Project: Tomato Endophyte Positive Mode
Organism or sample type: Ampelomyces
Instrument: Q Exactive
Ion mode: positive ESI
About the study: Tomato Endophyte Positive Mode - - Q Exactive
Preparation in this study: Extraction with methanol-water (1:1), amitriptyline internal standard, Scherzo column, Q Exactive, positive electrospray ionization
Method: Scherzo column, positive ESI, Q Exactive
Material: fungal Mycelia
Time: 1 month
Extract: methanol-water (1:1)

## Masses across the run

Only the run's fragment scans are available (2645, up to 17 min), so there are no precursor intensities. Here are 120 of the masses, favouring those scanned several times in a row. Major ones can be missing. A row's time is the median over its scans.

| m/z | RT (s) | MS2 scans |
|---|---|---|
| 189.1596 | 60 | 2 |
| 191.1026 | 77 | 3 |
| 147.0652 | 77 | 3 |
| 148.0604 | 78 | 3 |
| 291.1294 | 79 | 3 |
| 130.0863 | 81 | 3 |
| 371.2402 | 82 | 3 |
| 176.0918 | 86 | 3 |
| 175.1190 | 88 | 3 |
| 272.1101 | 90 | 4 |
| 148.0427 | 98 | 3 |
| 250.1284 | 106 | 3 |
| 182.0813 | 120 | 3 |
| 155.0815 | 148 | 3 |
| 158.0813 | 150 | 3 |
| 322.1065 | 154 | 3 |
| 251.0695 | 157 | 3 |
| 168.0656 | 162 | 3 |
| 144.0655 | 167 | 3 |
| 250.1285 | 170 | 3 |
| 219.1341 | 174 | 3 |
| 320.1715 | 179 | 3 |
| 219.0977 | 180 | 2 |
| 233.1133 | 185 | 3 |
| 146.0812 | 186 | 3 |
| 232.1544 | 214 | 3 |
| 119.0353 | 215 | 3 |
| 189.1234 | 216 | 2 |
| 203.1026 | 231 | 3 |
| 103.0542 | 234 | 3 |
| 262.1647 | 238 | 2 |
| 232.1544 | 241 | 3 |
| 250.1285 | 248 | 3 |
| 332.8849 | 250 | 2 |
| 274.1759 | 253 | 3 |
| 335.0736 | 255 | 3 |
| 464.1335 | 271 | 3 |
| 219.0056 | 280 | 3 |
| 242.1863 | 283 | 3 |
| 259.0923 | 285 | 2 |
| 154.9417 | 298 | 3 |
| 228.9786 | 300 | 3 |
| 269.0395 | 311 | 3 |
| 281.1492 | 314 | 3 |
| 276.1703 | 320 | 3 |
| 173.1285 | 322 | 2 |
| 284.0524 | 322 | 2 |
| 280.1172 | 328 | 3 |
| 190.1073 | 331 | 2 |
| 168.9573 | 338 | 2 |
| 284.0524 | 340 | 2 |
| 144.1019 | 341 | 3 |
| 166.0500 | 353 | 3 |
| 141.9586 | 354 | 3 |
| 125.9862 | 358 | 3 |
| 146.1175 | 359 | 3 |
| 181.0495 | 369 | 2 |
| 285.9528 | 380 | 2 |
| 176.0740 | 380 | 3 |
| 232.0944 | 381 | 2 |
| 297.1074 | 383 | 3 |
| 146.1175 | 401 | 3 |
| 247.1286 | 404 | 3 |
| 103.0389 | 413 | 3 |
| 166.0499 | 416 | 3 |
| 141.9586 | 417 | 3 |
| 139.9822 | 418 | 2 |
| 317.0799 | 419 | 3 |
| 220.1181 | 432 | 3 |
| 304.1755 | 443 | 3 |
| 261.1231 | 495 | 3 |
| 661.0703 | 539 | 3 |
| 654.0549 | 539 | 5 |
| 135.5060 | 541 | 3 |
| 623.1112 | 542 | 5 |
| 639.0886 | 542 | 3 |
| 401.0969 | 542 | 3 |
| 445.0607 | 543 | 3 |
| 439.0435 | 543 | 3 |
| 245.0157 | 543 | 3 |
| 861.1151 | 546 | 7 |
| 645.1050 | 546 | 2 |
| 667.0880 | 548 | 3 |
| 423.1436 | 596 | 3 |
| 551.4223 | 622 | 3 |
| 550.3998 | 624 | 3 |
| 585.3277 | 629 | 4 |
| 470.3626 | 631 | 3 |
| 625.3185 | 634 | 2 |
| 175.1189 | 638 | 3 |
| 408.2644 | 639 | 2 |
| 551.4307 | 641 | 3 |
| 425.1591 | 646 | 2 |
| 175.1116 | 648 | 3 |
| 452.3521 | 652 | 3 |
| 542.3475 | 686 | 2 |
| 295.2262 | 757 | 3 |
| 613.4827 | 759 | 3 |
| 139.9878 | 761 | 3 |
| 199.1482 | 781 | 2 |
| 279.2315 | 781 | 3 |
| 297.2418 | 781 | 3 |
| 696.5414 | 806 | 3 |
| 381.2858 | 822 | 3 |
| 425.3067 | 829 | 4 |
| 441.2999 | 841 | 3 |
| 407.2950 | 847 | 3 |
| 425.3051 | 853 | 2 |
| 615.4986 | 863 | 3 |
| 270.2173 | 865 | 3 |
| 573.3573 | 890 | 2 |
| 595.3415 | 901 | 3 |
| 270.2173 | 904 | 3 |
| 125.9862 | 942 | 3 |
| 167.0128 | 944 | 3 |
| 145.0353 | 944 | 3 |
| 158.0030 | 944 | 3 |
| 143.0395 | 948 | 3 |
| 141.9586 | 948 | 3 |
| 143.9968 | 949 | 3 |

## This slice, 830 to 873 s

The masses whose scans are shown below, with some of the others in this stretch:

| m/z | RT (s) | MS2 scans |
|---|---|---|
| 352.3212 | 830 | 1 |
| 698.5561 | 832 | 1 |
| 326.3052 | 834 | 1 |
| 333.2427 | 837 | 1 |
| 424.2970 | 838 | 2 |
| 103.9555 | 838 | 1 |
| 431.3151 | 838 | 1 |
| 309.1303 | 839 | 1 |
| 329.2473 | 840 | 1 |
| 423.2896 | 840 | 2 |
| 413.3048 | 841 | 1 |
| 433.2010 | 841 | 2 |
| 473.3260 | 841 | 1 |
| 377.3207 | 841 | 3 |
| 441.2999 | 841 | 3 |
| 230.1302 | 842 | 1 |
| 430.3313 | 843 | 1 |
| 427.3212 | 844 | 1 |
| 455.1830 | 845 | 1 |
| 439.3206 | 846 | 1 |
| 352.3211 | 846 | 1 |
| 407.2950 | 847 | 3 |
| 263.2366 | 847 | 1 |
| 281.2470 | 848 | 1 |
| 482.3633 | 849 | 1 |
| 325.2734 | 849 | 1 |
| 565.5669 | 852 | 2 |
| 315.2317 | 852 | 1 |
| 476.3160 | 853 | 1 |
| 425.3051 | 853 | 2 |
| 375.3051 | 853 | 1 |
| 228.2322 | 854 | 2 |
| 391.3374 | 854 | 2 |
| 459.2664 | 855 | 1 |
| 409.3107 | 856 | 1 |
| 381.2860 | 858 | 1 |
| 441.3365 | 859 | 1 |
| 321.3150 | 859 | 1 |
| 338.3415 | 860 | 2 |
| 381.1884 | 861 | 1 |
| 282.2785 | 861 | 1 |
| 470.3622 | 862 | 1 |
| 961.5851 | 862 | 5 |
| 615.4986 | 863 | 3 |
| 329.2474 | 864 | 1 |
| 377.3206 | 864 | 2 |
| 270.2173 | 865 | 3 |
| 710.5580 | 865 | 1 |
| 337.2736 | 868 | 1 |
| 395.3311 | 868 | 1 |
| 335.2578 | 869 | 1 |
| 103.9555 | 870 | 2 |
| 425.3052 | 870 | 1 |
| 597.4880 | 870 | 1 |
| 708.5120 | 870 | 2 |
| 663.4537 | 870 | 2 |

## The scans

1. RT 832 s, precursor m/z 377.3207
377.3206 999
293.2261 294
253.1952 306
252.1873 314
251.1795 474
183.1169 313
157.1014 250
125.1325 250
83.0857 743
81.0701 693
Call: Ion formula C28H41+; adduct and structure open.
Candidates, with the chance of each: CC(C)C(C)C=CC(C)C1CCC2C3=CC=C4C=CCCC4(C)C3=CCC21C as [M+H]+ 10%; 1alpha-hydroxyvitamin D2, C=C1C(=CC=C2CCCC3(C)C2CCC3C(C)C=CC(C)C(C)C)CC(O)CC1O as [M+H-2H2O]+ 3%; none of these 87%
Assigned peaks: 377.3206 C28H41+ precursor; 293.2261 C22H29+ (loss of C6H12); 253.1952 C19H25+; 252.1873 C19H24+•; 251.1795 C19H23+; 183.1169 C14H15+; 157.1014 C12H13+; 125.1325 C9H17+; 83.0857 C6H11+; 81.0701 C6H9+

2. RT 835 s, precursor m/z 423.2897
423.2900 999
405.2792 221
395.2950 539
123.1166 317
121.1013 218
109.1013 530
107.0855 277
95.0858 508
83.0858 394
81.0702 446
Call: Ion formula C28H39O3+; adduct and structure open.
Assigned peaks: 423.2900 C28H39O3+ precursor; 405.2792 C28H37O2+ (loss of H2O); 395.2950 C27H39O2+ (loss of CO); 123.1166 C9H15+; 121.1013 C9H13+; 109.1013 C8H13+; 107.0855 C8H11+; 95.0858 C7H11+; 83.0858 C6H11+; 81.0702 C6H9+

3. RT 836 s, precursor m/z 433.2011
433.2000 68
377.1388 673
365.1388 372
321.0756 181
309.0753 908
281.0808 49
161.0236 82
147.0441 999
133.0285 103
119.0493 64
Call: Tentatively aspulvinone H, CC(C)=CCc1cc(C=C2OC(=O)C(c3ccc(O)c(CC=C(C)C)c3)=C2O)ccc1O or a related isomer (C27H28O5, [M+H]+).
Candidates for C27H28O5 [M+H]+, with the chance of each: aspulvinone H, CC(C)=CCc1cc(C=C2OC(=O)C(c3ccc(O)c(CC=C(C)C)c3)=C2O)ccc1O 24%; none of these 76%
Assigned peaks: 433.2000 C27H29O5+ precursor; 377.1388 C23H21O5+ (loss of C4H8); 365.1388 C22H21O5+ (loss of C5H8); 321.0756 C19H13O5+; 309.0753 C18H13O5+; 281.0808 C17H13O4+; 161.0236 C9H5O3+; 147.0441 C9H7O2+; 133.0285 C8H5O2+; 119.0493 C8H7O+

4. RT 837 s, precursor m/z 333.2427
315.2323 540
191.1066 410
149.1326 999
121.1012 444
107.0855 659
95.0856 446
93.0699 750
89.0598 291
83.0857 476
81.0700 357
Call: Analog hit: FA 18:3;O | [M+H-H2O]+ | delta +56.0262 | +C3H4O. That gives C21H33O3+. The scaffold is a hypothesis.
Assigned peaks: 315.2323 C21H31O2+ (loss of H2O); 149.1326 C11H17+; 121.1012 C9H13+; 107.0855 C8H11+; 95.0856 C7H11+; 93.0699 C7H9+; 83.0857 C6H11+; 81.0700 C6H9+

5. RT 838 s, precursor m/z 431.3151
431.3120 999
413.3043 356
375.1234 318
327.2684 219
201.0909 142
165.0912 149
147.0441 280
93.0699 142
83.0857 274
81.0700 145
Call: Neutral losses: H2O to 413.3043. By mass alone: 93.0699 C7H9+, 83.0857 C6H11+, 81.0700 C6H9+. No confident formula. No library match.

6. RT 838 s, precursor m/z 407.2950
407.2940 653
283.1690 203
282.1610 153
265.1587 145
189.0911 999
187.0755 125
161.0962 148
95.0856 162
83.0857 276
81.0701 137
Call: Ion formula C28H39O2+; adduct and structure open.
Assigned peaks: 407.2940 C28H39O2+ precursor; 283.1690 C19H23O2+; 282.1610 C19H22O2+•; 265.1587 C19H21O+; 189.0911 C12H13O2+; 187.0755 C12H11O2+; 161.0962 C11H13O+; 95.0856 C7H11+; 83.0857 C6H11+; 81.0701 C6H9+

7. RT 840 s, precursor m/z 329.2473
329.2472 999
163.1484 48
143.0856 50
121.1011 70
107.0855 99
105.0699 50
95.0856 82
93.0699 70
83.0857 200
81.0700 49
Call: Tentative composition C22H33O2+.
Assigned peaks: 329.2472 C22H33O2+ precursor; 163.1484 C12H19+; 143.0856 C11H11+; 121.1011 C9H13+; 107.0855 C8H11+; 105.0699 C8H9+; 95.0856 C7H11+; 93.0699 C7H9+; 83.0857 C6H11+; 81.0700 C6H9+

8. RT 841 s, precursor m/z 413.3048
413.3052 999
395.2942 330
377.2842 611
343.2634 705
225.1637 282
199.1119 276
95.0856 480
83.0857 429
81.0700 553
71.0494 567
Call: Ion formula C27H41O3+; adduct and structure open.
Assigned peaks: 413.3052 C27H41O3+ precursor; 395.2942 C27H39O2+ (loss of H2O); 377.2842 C27H37O+ (loss of 2 H2O); 343.2634 C23H35O2+ (loss of C4H6O); 225.1637 C17H21+; 199.1119 C14H15O+; 95.0856 C7H11+; 83.0857 C6H11+; 81.0700 C6H9+; 71.0494 C4H7O+

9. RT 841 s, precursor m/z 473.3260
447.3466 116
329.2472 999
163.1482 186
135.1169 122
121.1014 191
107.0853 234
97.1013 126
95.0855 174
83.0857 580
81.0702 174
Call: Ion formula C29H45O5+; adduct and structure open.
Assigned peaks: 329.2472 C22H33O2+; 163.1482 C12H19+; 135.1169 C10H15+; 121.1014 C9H13+; 107.0853 C8H11+; 97.1013 C7H13+; 95.0855 C7H11+; 83.0857 C6H11+; 81.0702 C6H9+

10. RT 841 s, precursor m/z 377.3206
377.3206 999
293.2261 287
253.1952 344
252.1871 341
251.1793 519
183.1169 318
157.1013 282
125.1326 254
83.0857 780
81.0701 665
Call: Ion formula C28H41+; adduct and structure open.
Candidates, with the chance of each: CC(C)C(C)C=CC(C)C1CCC2C3=CC=C4C=CCCC4(C)C3=CCC21C as [M+H]+ 10%; 1alpha-hydroxyvitamin D2, C=C1C(=CC=C2CCCC3(C)C2CCC3C(C)C=CC(C)C(C)C)CC(O)CC1O as [M+H-2H2O]+ 3%; none of these 87%
Assigned peaks: 377.3206 C28H41+ precursor; 293.2261 C22H29+ (loss of C6H12); 253.1952 C19H25+; 252.1871 C19H24+•; 251.1793 C19H23+; 183.1169 C14H15+; 157.1013 C12H13+; 125.1326 C9H17+; 83.0857 C6H11+; 81.0701 C6H9+

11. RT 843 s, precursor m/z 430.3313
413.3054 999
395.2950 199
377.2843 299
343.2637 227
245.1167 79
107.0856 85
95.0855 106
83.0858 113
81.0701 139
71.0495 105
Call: Ion formula C27H44NO3+; adduct and structure open.
Assigned peaks: 413.3054 C27H41O3+ (loss of NH3); 395.2950 C27H39O2+ (loss of H2O + NH3); 377.2843 C27H37O+ (loss of 2 H2O + NH3); 343.2637 C23H35O2+ (loss of C4H9NO); 245.1167 C15H17O3+; 107.0856 C8H11+; 95.0855 C7H11+; 83.0858 C6H11+; 81.0701 C6H9+; 71.0495 C4H7O+

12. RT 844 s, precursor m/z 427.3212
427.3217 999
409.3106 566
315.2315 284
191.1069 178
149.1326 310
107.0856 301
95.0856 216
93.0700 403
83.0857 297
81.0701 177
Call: Ion formula C28H43O3+; adduct and structure open.
Assigned peaks: 427.3217 C28H43O3+ precursor; 409.3106 C28H41O2+ (loss of H2O); 315.2315 C21H31O2+; 191.1069 C12H15O2+; 149.1326 C11H17+; 107.0856 C8H11+; 95.0856 C7H11+; 93.0700 C7H9+; 83.0857 C6H11+; 81.0701 C6H9+

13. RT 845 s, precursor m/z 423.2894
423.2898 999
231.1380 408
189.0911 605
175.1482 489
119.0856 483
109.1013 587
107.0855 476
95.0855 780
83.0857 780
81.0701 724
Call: Ion formula C28H39O3+; adduct and structure open.
Assigned peaks: 423.2898 C28H39O3+ precursor; 231.1380 C15H19O2+; 189.0911 C12H13O2+; 175.1482 C13H19+; 119.0856 C9H11+; 109.1013 C8H13+; 107.0855 C8H11+; 95.0855 C7H11+; 83.0857 C6H11+; 81.0701 C6H9+

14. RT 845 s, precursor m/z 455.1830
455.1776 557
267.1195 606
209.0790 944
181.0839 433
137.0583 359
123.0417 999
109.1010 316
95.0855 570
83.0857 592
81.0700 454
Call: Appears at about the same time as scan 3, and together they fit one molecule, C27H28O5, as [M+H]+ there and [M+Na]+ here. The ion is then C27H28NaO5+.
Assigned peaks: 455.1776 C27H28NaO5+ precursor; 267.1195 C12H20NaO5+; 209.0790 C9H14NaO4+; 181.0839 C8H14NaO3+; 137.0583 C6H10NaO2+; 123.0417 C5H8NaO2+; 109.1010 C8H13+; 95.0855 C7H11+; 83.0857 C6H11+; 81.0700 C6H9+

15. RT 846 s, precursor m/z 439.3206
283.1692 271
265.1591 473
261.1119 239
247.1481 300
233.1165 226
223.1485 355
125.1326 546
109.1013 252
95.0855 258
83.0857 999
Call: Tentative composition C29H43O3+.
Assigned peaks: 283.1692 C19H23O2+; 265.1591 C19H21O+; 233.1165 C14H17O3+; 223.1485 C17H19+; 125.1326 C9H17+; 109.1013 C8H13+; 95.0855 C7H11+; 83.0857 C6H11+

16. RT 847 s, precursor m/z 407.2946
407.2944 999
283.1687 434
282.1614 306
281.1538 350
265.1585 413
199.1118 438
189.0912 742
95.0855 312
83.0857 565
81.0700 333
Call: Ion formula C28H39O2+; adduct and structure open.
Assigned peaks: 407.2944 C28H39O2+ precursor; 283.1687 C19H23O2+; 282.1614 C19H22O2+•; 281.1538 C19H21O2+; 265.1585 C19H21O+; 199.1118 C14H15O+; 189.0912 C12H13O2+; 95.0855 C7H11+; 83.0857 C6H11+; 81.0700 C6H9+

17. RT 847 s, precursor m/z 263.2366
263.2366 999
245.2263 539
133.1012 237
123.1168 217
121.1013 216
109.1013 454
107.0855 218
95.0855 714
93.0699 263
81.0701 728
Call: Ion formula C18H31O+; adduct and structure open.
Assigned peaks: 263.2366 C18H31O+ precursor; 245.2263 C18H29+ (loss of H2O); 133.1012 C10H13+; 123.1168 C9H15+; 121.1013 C9H13+; 109.1013 C8H13+; 107.0855 C8H11+; 95.0855 C7H11+; 93.0699 C7H9+; 81.0701 C6H9+

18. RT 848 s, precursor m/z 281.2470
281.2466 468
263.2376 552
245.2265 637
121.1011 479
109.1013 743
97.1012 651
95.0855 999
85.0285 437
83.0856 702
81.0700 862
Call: Ion formula C18H33O2+; adduct and structure open.
Assigned peaks: 281.2466 C18H33O2+ precursor; 263.2376 C18H31O+ (loss of H2O); 245.2265 C18H29+ (loss of 2 H2O); 121.1011 C9H13+; 109.1013 C8H13+; 97.1012 C7H13+; 95.0855 C7H11+; 85.0285 C4H5O2+; 83.0856 C6H11+; 81.0700 C6H9+

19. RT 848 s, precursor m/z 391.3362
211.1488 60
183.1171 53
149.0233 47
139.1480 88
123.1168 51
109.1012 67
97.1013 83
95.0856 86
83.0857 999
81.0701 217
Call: Tentative composition C29H43+.
Assigned peaks: 211.1488 C16H19+; 183.1171 C14H15+; 139.1480 C10H19+; 123.1168 C9H15+; 109.1012 C8H13+; 97.1013 C7H13+; 95.0856 C7H11+; 83.0857 C6H11+; 81.0701 C6H9+

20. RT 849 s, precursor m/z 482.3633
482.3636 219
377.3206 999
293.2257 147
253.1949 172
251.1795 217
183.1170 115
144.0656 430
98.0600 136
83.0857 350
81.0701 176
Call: Formula only (level 4): ion C31H48NO3+; adduct uncertain.
Assigned peaks: 482.3636 C31H48NO3+ precursor; 377.3206 C28H41+; 293.2257 C22H29+; 253.1949 C19H25+; 251.1795 C19H23+; 183.1170 C14H15+; 144.0656 C6H10NO3+; 98.0600 C5H8NO+; 83.0857 C6H11+; 81.0701 C6H9+

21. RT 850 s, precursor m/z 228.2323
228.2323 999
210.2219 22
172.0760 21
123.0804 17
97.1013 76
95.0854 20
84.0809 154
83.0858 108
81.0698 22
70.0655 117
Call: Ion C14H30NO+, likely [M+H]+ of C14H29NO; structure open.
Candidates for C14H29NO [M+H]+, with the chance of each: N-tetradecylidenehydroxylamine, CCCCCCCCCCCCCC=NO 15%; none of these 85%
Assigned peaks: 228.2323 C14H30NO+ precursor; 210.2219 C14H28N+ (loss of H2O); 97.1013 C7H13+; 95.0854 C7H11+; 84.0809 C5H10N+; 83.0858 C6H11+; 81.0698 C6H9+; 70.0655 C4H8N+

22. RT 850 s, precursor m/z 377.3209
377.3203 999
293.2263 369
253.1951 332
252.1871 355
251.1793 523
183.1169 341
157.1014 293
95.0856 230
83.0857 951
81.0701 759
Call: Ion formula C28H41+; adduct and structure open. Class: Steroids and steroid derivatives.
Candidates, with the chance of each: CC(C)C(C)C=CC(C)C1CCC2C3=CC=C4C=CCCC4(C)C3=CCC21C as [M+H]+ 10%; 1alpha-hydroxyvitamin D2, C=C1C(=CC=C2CCCC3(C)C2CCC3C(C)C=CC(C)C(C)C)CC(O)CC1O as [M+H-2H2O]+ 3%; none of these 87%
Assigned peaks: 377.3203 C28H41+ precursor; 293.2263 C22H29+ (loss of C6H12); 253.1951 C19H25+; 252.1871 C19H24+•; 251.1793 C19H23+; 183.1169 C14H15+; 157.1014 C12H13+; 95.0856 C7H11+; 83.0857 C6H11+; 81.0701 C6H9+

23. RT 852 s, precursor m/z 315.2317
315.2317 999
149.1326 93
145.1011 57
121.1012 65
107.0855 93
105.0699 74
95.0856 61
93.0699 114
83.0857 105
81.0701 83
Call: Ion formula C21H31O2+; adduct and structure open.
Assigned peaks: 315.2317 C21H31O2+ precursor; 149.1326 C11H17+; 145.1011 C11H13+; 121.1012 C9H13+; 107.0855 C8H11+; 105.0699 C8H9+; 95.0856 C7H11+; 93.0699 C7H9+; 83.0857 C6H11+; 81.0701 C6H9+

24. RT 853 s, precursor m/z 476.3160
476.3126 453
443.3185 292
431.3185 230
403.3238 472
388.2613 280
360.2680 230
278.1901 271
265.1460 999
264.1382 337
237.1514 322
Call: Formula only (level 4): C31H41NO3, [M+H]+.
Assigned peaks: 476.3126 C31H42NO3+ precursor; 431.3185 C30H41NO+•; 403.3238 C29H41N+•; 360.2680 C26H34N+; 278.1901 C20H24N+; 265.1460 C18H19NO+•; 264.1382 C18H18NO+; 237.1514 C17H19N+•

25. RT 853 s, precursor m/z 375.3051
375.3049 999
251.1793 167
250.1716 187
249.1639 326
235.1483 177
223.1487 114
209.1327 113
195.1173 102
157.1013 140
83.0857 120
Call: Tentative composition C28H39+. This scan alone may not settle the call.
Assigned peaks: 375.3049 C28H39+ precursor; 251.1793 C19H23+; 250.1716 C19H22+•; 249.1639 C19H21+; 235.1483 C18H19+; 223.1487 C17H19+; 209.1327 C16H17+; 195.1173 C15H15+; 157.1013 C12H13+; 83.0857 C6H11+

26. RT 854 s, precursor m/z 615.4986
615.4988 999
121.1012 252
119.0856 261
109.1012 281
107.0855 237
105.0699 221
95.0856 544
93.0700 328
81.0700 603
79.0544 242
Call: Ion formula C39H67O5+; adduct and structure open.
Assigned peaks: 615.4988 C39H67O5+ precursor; 121.1012 C9H13+; 119.0856 C9H11+; 109.1012 C8H13+; 107.0855 C8H11+; 105.0699 C8H9+; 95.0856 C7H11+; 93.0700 C7H9+; 81.0700 C6H9+; 79.0544 C6H7+

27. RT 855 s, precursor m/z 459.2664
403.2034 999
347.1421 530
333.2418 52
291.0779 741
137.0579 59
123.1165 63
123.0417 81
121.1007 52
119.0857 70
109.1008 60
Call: Tentative composition C27H40O4P+.
Assigned peaks: 403.2034 C23H32O4P+ (loss of C4H8); 347.1421 C19H24O4P+; 291.0779 C15H16O4P+; 123.1165 C9H15+; 121.1007 C9H13+; 119.0857 C9H11+; 109.1008 C8H13+

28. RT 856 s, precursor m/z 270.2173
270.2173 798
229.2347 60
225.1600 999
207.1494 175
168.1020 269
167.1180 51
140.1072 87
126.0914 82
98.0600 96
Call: Ion C14H28N3O2+, likely [M+H]+ of C14H27N3O2; structure open.
Assigned peaks: 270.2173 C14H28N3O2+ precursor; 225.1600 C12H21N2O2+ (loss of C2H7N); 207.1494 C12H19N2O+; 168.1020 C9H14NO2+; 167.1180 C9H15N2O+; 140.1072 C8H14NO+; 126.0914 C7H12NO+; 98.0600 C5H8NO+

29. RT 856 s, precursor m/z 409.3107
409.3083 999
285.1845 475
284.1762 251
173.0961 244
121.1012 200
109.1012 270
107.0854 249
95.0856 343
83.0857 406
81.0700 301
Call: By mass alone: 121.1012 C9H13+, 109.1012 C8H13+, 107.0854 C8H11+, 95.0856 C7H11+, 83.0857 C6H11+, 81.0700 C6H9+. No confident formula. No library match.

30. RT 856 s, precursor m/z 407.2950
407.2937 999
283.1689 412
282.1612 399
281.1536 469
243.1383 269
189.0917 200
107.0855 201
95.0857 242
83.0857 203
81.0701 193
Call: Ion formula C28H39O2+; adduct and structure open.
Assigned peaks: 407.2937 C28H39O2+ precursor; 283.1689 C19H23O2+; 282.1612 C19H22O2+•; 281.1536 C19H21O2+; 243.1383 C16H19O2+; 189.0917 C12H13O2+; 107.0855 C8H11+; 95.0857 C7H11+; 83.0857 C6H11+; 81.0701 C6H9+

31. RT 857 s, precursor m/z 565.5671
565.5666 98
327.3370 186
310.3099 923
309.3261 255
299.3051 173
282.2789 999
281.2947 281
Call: [M+H]+ of C36H72N2O2; probably N-[2-(hexadecanoylamino)ethyl]octadecanamide, CCCCCCCCCCCCCCCCCC(=O)NCCNC(=O)CCCCCCCCCCCCCCC or a near isomer.
Assigned peaks: 565.5666 C36H73N2O2+ precursor; 327.3370 C20H43N2O+; 310.3099 C20H40NO+; 309.3261 C20H41N2+; 299.3051 C18H39N2O+; 282.2789 C18H36NO+; 281.2947 C18H37N2+

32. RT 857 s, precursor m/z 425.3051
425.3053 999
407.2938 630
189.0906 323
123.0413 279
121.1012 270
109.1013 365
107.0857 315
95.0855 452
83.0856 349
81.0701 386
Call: Ion formula C28H41O3+; adduct and structure open.
Assigned peaks: 425.3053 C28H41O3+ precursor; 407.2938 C28H39O2+ (loss of H2O); 189.0906 C12H13O2+; 121.1012 C9H13+; 109.1013 C8H13+; 107.0857 C8H11+; 95.0855 C7H11+; 83.0856 C6H11+; 81.0701 C6H9+

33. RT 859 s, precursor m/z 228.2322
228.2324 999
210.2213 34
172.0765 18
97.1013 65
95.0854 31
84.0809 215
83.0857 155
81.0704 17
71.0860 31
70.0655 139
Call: Ion C14H30NO+, likely [M+H]+ of C14H29NO; structure open.
Candidates for C14H29NO [M+H]+, with the chance of each: N-tetradecylidenehydroxylamine, CCCCCCCCCCCCCC=NO 15%; none of these 85%
Assigned peaks: 228.2324 C14H30NO+ precursor; 210.2213 C14H28N+ (loss of H2O); 97.1013 C7H13+; 95.0854 C7H11+; 84.0809 C5H10N+; 83.0857 C6H11+; 81.0704 C6H9+; 71.0860 C5H11+; 70.0655 C4H8N+

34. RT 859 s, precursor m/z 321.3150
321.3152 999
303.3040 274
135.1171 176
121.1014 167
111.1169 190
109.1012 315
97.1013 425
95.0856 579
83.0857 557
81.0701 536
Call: Ion formula C22H41O+; adduct and structure open.
Assigned peaks: 321.3152 C22H41O+ precursor; 303.3040 C22H39+ (loss of H2O); 135.1171 C10H15+; 121.1014 C9H13+; 111.1169 C8H15+; 109.1012 C8H13+; 97.1013 C7H13+; 95.0856 C7H11+; 83.0857 C6H11+; 81.0701 C6H9+

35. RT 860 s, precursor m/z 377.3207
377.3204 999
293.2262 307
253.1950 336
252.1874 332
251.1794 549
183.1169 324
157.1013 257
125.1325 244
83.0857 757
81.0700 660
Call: Ion formula C28H41+; adduct and structure open.
Candidates, with the chance of each: CC(C)C(C)C=CC(C)C1CCC2C3=CC=C4C=CCCC4(C)C3=CCC21C as [M+H]+ 10%; 1alpha-hydroxyvitamin D2, C=C1C(=CC=C2CCCC3(C)C2CCC3C(C)C=CC(C)C(C)C)CC(O)CC1O as [M+H-2H2O]+ 3%; none of these 87%
Assigned peaks: 377.3204 C28H41+ precursor; 293.2262 C22H29+ (loss of C6H12); 253.1950 C19H25+; 252.1874 C19H24+•; 251.1794 C19H23+; 183.1169 C14H15+; 157.1013 C12H13+; 125.1325 C9H17+; 83.0857 C6H11+; 81.0700 C6H9+

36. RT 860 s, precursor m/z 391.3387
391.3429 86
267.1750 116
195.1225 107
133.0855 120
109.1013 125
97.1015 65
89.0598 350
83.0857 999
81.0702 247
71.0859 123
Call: By mass alone: 109.1013 C8H13+, 97.1015 C7H13+, 89.0598 C4H9O2+, 83.0857 C6H11+, 81.0702 C6H9+, 71.0859 C5H11+. Commonly read as 89.0598 (polyethylene glycol unit), though other structures fit. No confident formula. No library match.

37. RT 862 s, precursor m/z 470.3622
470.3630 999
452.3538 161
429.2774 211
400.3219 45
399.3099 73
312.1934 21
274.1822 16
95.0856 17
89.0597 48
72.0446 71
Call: By mass alone: 95.0856 C7H11+, 89.0597 C4H9O2+, 72.0446 C3H6NO+. Commonly read as 89.0597 (polyethylene glycol unit), though other structures fit. No confident formula. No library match.

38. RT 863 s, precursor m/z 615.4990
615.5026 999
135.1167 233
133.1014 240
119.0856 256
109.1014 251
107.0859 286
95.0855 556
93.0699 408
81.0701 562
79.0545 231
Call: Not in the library, but it fragments like DG 36:6 offset by +2.0157 = +H2. Formula C39H66O5, [M+H]+. Reads as two more hydrogens (a reduced form). The formula is firmer than the structure.
Assigned peaks: 615.5026 C39H67O5+ precursor; 135.1167 C10H15+; 133.1014 C10H13+; 119.0856 C9H11+; 109.1014 C8H13+; 107.0859 C8H11+; 95.0855 C7H11+; 93.0699 C7H9+; 81.0701 C6H9+; 79.0545 C6H7+

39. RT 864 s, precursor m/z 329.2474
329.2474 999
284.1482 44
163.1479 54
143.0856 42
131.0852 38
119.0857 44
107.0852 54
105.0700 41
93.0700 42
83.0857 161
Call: Tentative composition C22H33O2+.
Assigned peaks: 329.2474 C22H33O2+ precursor; 163.1479 C12H19+; 143.0856 C11H11+; 131.0852 C10H11+; 119.0857 C9H11+; 107.0852 C8H11+; 105.0700 C8H9+; 93.0700 C7H9+; 83.0857 C6H11+

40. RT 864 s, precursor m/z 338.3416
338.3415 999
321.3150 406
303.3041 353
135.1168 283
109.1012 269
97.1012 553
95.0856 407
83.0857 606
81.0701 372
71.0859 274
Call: Ion C22H44NO+, likely [M+H]+ of C22H43NO; structure open.
Assigned peaks: 338.3415 C22H44NO+ precursor; 321.3150 C22H41O+ (loss of NH3); 303.3041 C22H39+ (loss of H2O + NH3); 135.1168 C10H15+; 109.1012 C8H13+; 97.1012 C7H13+; 95.0856 C7H11+; 83.0857 C6H11+; 81.0701 C6H9+; 71.0859 C5H11+

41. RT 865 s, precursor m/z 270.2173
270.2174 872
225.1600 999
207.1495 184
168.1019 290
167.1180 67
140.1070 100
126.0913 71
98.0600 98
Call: Ion C14H28N3O2+, likely [M+H]+ of C14H27N3O2; structure open.
Assigned peaks: 270.2174 C14H28N3O2+ precursor; 225.1600 C12H21N2O2+ (loss of C2H7N); 207.1495 C12H19N2O+; 168.1019 C9H14NO2+; 167.1180 C9H15N2O+; 140.1070 C8H14NO+; 126.0913 C7H12NO+; 98.0600 C5H8NO+

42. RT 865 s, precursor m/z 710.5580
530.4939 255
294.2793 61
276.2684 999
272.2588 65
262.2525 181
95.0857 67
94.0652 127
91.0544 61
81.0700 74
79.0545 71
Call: Ion formula C41H76NO8+; adduct and structure open.
Assigned peaks: 530.4939 C35H64NO2+; 294.2793 C19H36NO+; 276.2684 C19H34N+; 272.2588 C16H34NO2+; 262.2525 C18H32N+; 95.0857 C7H11+; 94.0652 C6H8N+; 91.0544 C7H7+; 81.0700 C6H9+; 79.0545 C6H7+

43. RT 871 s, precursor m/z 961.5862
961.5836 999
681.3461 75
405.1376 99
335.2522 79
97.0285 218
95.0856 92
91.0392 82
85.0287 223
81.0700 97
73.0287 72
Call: By mass alone: 97.0285 C5H5O2+, 95.0856 C7H11+, 91.0392 C3H7O3+, 85.0287 C4H5O2+, 81.0700 C6H9+, 73.0287 C3H5O2+. No confident formula. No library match.

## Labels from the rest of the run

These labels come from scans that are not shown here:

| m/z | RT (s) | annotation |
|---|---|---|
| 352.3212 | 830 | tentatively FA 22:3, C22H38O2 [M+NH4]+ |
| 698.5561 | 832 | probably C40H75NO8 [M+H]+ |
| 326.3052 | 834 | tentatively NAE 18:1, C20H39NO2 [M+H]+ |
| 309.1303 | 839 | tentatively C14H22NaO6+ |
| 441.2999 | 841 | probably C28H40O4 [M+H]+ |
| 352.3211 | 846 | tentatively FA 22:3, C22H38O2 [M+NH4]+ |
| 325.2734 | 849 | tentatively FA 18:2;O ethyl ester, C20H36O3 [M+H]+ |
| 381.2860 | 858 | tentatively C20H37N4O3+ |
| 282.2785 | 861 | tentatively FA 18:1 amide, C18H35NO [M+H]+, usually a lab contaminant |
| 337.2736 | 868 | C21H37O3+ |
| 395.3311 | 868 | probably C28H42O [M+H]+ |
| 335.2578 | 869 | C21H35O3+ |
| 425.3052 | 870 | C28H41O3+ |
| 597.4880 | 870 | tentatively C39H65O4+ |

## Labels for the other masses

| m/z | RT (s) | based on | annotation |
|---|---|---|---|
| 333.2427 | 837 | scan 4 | C21H33O3+ |
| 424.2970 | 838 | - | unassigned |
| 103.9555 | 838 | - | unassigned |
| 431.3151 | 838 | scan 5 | unassigned |
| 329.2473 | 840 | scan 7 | tentatively C22H33O2+ |
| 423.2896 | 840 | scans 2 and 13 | C28H39O3+ |
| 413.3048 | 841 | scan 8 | C27H41O3+ |
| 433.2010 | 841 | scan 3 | tentatively aspulvinone H or an isomer, C27H28O5 [M+H]+ |
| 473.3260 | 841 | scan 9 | C29H45O5+ |
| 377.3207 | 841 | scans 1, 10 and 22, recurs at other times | C28H41+ (perhaps background, or a peak's tail) |
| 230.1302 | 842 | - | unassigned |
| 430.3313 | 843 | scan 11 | C27H44NO3+ |
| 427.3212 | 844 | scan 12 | C28H43O3+ |
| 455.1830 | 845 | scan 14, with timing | probably [M+Na]+ of the molecule that gives 433.2010 (tentatively aspulvinone H or an isomer) |
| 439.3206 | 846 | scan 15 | tentatively C29H43O3+ |
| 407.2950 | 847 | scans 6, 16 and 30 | C28H39O2+ |
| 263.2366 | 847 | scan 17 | C18H31O+ |
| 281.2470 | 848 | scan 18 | C18H33O2+ |
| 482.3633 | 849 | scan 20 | C31H48NO3+ |
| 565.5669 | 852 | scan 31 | likely N-[2-(hexadecanoylamino)ethyl]octadecanamide or an isomer, C36H72N2O2 [M+H]+, usually a lab contaminant |
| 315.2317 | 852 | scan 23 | C21H31O2+ |
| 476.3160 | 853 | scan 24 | probably C31H41NO3 [M+H]+ |
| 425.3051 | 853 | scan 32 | C28H41O3+ |
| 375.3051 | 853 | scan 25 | tentatively C28H39+ |
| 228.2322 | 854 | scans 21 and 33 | probably C14H29NO [M+H]+ |
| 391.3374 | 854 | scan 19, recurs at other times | tentatively C29H43+ (perhaps background, or a peak's tail) |
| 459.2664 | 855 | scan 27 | tentatively C27H40O4P+ |
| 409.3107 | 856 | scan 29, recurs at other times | unassigned (perhaps background, or a peak's tail) |
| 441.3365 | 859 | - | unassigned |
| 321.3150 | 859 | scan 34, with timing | probably [M+H-NH3]+ of the molecule that gives 338.3415 (C22H43NO) |
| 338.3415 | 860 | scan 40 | probably C22H43NO [M+H]+ |
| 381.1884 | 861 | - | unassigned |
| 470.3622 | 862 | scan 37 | unassigned |
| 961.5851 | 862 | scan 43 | unassigned |
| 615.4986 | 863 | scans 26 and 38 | probably C39H66O5 [M+H]+ |
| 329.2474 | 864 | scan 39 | tentatively C22H33O2+ |
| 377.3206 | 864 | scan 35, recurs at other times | C28H41+ (perhaps background, or a peak's tail) |
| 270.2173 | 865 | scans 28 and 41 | probably C14H27N3O2 [M+H]+ |
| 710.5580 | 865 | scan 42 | C41H76NO8+ |
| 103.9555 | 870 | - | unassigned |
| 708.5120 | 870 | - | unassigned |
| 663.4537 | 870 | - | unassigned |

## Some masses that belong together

- At 841 s, 2 masses probably come from one molecule, tentatively aspulvinone H or an isomer (C27H28O5): 433.2010 [M+H]+ and 455.1830 [M+Na]+.
- At 860 s, 2 masses probably come from one molecule, C22H43NO: 338.3415 [M+H]+ and 321.3150 [M+H-NH3]+.